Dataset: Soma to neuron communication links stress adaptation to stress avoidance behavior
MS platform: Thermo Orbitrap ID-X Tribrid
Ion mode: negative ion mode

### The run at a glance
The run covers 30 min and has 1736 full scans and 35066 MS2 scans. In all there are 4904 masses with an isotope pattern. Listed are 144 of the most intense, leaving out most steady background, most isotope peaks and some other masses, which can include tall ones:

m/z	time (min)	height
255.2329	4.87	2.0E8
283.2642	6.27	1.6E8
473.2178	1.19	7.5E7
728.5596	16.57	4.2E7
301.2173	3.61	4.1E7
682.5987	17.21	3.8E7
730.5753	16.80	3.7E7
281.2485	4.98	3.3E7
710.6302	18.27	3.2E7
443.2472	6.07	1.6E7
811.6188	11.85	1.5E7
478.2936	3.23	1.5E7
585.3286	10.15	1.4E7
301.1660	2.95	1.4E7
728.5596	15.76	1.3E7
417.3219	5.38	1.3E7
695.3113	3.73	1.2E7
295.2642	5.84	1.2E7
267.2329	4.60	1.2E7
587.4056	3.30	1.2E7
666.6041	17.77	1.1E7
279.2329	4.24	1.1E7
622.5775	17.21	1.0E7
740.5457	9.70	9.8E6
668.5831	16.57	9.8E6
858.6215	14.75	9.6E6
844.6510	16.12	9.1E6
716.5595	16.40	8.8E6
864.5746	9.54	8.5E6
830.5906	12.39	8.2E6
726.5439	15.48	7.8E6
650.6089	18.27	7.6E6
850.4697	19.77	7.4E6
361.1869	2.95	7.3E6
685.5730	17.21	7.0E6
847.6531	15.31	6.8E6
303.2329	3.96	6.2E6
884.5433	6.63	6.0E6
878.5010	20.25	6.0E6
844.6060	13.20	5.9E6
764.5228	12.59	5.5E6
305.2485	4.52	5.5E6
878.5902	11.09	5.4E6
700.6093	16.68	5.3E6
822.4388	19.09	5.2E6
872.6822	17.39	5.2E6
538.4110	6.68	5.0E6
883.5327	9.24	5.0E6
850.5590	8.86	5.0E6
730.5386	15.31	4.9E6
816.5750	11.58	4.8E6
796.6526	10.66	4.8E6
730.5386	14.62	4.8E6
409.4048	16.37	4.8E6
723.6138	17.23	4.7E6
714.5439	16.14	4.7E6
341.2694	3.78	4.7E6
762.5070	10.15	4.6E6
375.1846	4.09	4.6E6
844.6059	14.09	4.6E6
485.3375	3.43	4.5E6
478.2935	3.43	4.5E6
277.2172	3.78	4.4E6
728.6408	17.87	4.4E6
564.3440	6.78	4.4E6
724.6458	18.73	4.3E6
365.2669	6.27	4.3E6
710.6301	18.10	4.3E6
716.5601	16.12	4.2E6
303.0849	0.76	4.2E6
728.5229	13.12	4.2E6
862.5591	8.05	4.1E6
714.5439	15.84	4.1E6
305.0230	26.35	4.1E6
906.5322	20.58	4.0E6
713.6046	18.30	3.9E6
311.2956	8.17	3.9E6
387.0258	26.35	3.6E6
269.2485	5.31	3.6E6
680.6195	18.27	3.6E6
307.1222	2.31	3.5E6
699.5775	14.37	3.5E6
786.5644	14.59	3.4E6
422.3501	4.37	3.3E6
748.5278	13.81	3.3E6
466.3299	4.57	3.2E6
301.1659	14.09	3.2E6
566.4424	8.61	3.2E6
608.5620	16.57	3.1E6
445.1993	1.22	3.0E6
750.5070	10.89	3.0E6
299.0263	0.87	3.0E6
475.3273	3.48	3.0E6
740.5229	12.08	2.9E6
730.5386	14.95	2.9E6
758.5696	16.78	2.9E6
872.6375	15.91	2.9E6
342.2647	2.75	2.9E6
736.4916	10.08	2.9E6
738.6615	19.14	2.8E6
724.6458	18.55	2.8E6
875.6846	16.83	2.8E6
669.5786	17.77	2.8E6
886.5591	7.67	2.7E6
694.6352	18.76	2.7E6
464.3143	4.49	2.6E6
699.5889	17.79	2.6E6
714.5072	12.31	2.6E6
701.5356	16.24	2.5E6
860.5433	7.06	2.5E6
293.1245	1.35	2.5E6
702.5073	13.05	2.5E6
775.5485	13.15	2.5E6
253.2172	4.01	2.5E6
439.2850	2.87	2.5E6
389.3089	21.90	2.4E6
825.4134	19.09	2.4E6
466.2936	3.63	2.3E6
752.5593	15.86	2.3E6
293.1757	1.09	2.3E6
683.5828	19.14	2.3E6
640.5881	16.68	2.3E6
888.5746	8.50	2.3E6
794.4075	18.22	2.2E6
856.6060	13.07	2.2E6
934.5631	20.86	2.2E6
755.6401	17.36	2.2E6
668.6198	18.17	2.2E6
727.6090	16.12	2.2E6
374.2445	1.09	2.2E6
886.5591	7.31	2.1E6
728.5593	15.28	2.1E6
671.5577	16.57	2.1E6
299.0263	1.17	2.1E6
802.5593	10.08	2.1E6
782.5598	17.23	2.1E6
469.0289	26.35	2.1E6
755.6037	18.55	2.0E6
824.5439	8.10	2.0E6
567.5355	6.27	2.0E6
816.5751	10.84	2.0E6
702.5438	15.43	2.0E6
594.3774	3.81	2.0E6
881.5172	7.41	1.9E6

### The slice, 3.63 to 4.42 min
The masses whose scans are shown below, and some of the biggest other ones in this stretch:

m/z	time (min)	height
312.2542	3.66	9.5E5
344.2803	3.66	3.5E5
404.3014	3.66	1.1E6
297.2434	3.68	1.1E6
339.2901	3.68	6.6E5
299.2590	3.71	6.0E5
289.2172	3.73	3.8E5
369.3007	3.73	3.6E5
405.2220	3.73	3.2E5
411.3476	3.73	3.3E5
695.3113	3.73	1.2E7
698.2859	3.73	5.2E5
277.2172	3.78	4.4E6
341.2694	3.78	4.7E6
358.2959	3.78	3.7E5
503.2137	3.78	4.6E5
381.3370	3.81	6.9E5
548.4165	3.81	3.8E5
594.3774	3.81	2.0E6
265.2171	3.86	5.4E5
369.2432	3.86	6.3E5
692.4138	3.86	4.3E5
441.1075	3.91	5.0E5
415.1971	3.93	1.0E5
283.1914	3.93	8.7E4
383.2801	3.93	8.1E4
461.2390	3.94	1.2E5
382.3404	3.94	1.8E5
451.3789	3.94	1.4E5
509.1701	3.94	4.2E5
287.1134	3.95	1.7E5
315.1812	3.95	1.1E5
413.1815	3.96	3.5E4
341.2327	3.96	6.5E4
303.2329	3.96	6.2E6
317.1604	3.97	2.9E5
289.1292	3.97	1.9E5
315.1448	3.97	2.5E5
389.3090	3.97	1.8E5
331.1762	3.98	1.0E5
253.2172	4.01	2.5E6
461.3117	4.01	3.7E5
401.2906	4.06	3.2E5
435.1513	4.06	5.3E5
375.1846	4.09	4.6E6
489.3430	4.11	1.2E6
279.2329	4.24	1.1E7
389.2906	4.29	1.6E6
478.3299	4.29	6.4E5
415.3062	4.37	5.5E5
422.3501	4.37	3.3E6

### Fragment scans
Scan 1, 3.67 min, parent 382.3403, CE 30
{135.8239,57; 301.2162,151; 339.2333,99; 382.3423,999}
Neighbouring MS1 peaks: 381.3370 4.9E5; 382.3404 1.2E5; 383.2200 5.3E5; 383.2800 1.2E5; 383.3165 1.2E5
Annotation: Tentative composition C24H45O3-. The selected precursor is its M+1 isotope peak.

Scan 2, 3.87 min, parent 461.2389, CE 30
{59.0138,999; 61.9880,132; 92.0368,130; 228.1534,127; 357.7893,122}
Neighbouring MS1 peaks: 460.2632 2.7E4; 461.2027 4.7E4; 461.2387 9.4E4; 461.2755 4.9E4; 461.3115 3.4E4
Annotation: Tentative composition C22H37O10-. The spectrum may be mixed.
Fragment ions: 59.0138: C2H3O2-

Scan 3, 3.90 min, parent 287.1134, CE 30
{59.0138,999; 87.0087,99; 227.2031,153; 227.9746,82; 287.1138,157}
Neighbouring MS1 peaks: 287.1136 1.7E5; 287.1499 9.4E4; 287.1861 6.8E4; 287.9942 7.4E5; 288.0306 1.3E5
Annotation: Tentative composition C13H19O7-. The spectrum may be mixed.
Fragment ions: 59.0138: C2H3O2-; 87.0087: C3H3O3-; 287.1138: C13H19O7- precursor

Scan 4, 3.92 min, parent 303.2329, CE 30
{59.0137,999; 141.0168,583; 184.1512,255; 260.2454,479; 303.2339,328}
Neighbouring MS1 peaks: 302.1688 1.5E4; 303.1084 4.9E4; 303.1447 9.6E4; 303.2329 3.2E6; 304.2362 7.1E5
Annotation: The ion is C20H31O2-. A better scan would help confirm this.

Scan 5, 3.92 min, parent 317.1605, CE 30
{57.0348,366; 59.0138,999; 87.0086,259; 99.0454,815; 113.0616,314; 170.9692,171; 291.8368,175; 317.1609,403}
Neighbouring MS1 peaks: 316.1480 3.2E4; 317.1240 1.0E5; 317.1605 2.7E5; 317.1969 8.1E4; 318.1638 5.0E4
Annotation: The ion is C15H25O7-.
Fragment ions: 57.0348: C3H5O-; 59.0138: C2H3O2-; 87.0086: C3H3O3-; 99.0454: C5H7O2-; 113.0616: C6H9O2-; 317.1609: C15H25O7- precursor

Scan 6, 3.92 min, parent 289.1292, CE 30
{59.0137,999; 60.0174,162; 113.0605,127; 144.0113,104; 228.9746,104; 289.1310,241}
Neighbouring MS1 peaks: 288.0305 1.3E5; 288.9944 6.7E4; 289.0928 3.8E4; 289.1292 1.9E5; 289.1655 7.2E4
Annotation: Tentative composition C13H21O7-. The spectrum may be mixed.
Fragment ions: 59.0137: C2H3O2-; 113.0605: C6H9O2-; 289.1310: C13H21O7- precursor

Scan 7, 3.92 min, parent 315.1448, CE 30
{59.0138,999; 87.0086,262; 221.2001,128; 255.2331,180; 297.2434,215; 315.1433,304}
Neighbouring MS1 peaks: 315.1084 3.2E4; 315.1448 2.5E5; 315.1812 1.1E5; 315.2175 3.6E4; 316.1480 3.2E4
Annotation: Tentative composition C15H23O7-.
Fragment ions: 59.0138: C2H3O2-; 87.0086: C3H3O3-; 315.1433: C15H23O7- precursor

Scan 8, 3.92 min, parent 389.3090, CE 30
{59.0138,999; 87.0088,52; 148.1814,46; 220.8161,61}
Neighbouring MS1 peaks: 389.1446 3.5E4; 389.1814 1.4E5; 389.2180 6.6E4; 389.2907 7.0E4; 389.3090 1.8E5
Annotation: The ion is C21H42NO5-. The selected precursor is its M+1 isotope peak. The spectrum may be mixed.

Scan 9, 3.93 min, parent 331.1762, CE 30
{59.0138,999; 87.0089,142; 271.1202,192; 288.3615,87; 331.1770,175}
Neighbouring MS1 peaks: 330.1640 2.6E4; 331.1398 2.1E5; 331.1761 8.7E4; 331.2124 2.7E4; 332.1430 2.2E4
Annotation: The ion is C16H27O7-.
Fragment ions: 59.0138: C2H3O2-; 87.0089: C3H3O3-; 331.1770: C16H27O7- precursor

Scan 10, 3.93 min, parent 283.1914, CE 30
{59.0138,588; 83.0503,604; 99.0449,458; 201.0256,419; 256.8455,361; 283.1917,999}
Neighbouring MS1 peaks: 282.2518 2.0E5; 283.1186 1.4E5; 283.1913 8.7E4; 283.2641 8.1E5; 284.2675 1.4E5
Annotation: The ion is C16H27O4-.
Fragment ions: 59.0138: C2H3O2-; 83.0503: C5H7O-; 99.0449: C5H7O2-; 283.1917: C16H27O4- precursor

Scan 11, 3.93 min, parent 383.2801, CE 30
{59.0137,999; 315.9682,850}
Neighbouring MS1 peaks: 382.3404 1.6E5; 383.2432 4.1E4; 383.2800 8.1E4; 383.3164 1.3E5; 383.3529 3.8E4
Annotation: Tentative composition C22H39O5-. A better scan would help confirm this. The spectrum may be mixed.
Fragment ions: 59.0137: C2H3O2-

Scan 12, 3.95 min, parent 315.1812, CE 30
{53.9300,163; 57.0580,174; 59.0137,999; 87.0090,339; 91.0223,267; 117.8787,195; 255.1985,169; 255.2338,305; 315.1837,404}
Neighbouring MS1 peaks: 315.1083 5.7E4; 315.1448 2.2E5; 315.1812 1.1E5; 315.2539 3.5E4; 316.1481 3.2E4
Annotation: The ion is C16H27O6-. A better scan would help confirm this. The spectrum may be mixed.
Fragment ions: 59.0137: C2H3O2-; 87.0090: C3H3O3-; 315.1837: C16H27O6- precursor

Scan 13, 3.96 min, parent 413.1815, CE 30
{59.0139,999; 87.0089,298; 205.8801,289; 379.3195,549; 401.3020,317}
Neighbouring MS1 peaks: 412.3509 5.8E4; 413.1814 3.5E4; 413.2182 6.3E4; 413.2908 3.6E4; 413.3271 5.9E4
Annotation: Tentative composition C20H29O9-. The spectrum may be mixed.
Fragment ions: 59.0139: C2H3O2-; 87.0089: C3H3O3-

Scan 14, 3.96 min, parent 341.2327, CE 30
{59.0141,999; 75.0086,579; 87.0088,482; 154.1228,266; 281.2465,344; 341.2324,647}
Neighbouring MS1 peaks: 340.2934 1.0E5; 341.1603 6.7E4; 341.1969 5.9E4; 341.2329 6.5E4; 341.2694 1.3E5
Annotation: Tentative composition C19H33O5-. The spectrum may be mixed.
Fragment ions: 59.0141: C2H3O2-; 75.0086: C2H3O3-; 87.0088: C3H3O3-; 341.2324: C19H33O5- precursor

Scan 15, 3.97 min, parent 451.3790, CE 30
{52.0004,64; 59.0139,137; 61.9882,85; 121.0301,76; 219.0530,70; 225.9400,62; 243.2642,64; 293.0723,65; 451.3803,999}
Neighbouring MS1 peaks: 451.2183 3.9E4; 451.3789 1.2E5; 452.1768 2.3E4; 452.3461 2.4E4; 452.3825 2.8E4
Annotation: Tentative composition C28H51O4-. The spectrum may be mixed.

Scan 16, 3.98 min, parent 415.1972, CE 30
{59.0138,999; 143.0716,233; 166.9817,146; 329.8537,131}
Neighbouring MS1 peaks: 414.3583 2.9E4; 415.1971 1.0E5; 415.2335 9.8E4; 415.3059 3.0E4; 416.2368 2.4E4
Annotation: The ion is C20H31O9-. A better scan would help confirm this. The spectrum may be mixed.
Fragment ions: 59.0138: C2H3O2-; 143.0716: C7H11O3-

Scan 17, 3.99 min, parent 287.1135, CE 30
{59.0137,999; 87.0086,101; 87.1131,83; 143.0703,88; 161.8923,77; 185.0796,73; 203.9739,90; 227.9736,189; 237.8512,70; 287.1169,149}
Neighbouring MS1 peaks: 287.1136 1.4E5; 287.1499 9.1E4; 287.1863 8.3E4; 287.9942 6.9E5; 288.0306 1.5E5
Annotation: The ion is C13H19O7-. A better scan would help confirm this. The spectrum may be mixed.
Fragment ions: 59.0137: C2H3O2-; 87.0086: C3H3O3-; 287.1169: C13H19O7- precursor

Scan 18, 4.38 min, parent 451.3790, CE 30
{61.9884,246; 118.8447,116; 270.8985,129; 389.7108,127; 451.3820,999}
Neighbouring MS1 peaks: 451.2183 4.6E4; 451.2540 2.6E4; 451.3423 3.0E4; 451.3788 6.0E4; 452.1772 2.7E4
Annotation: Tentative composition C28H51O4-. The spectrum may be mixed.

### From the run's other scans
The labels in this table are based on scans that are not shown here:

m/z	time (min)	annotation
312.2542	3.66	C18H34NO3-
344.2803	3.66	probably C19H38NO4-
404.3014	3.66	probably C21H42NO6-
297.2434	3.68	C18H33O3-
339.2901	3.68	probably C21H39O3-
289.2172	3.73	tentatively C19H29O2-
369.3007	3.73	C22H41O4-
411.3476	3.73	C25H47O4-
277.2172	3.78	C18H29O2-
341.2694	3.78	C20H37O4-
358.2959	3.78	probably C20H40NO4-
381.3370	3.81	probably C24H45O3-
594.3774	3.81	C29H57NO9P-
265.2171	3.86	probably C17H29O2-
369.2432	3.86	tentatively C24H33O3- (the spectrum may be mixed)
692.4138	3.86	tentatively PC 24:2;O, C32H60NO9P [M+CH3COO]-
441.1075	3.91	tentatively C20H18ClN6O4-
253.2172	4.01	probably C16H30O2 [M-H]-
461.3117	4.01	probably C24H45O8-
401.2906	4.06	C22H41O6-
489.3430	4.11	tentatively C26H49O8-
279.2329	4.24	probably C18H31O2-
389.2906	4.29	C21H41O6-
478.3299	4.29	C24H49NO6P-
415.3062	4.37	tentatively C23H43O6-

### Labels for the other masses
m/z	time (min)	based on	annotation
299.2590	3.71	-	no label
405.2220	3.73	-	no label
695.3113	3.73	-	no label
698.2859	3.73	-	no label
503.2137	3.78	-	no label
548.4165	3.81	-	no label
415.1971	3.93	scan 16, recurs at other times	probably C20H31O9- (the spectrum may be mixed) (perhaps background, or a peak's tail)
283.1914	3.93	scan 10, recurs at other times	C16H27O4- (perhaps background, or a peak's tail)
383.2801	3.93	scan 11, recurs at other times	tentatively C22H39O5- (the spectrum may be mixed) (perhaps background, or a peak's tail)
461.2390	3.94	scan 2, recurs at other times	tentatively C22H37O10- (the spectrum may be mixed) (perhaps background, or a peak's tail)
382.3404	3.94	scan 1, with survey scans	probably an isotope peak of 381.3370
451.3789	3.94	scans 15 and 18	tentatively C28H51O4- (the spectrum may be mixed)
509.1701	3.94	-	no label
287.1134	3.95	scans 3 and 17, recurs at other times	tentatively C13H19O7- (the spectrum may be mixed) (perhaps background, or a peak's tail)
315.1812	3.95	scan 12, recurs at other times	probably C16H27O6- (the spectrum may be mixed) (perhaps background, or a peak's tail)
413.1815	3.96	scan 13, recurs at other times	tentatively C20H29O9- (the spectrum may be mixed) (perhaps background, or a peak's tail)
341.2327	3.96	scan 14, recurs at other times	tentatively C19H33O5- (the spectrum may be mixed) (perhaps background, or a peak's tail)
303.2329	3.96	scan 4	probably C20H31O2-
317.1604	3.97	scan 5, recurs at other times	C15H25O7- (perhaps background, or a peak's tail)
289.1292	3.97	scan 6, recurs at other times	tentatively C13H21O7- (the spectrum may be mixed) (perhaps background, or a peak's tail)
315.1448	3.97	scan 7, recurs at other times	tentatively C15H23O7- (perhaps background, or a peak's tail)
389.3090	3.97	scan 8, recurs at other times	perhaps an isotope peak of C21H42NO5- (perhaps background, or a peak's tail)
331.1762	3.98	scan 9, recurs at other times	C16H27O7- (perhaps background, or a peak's tail)
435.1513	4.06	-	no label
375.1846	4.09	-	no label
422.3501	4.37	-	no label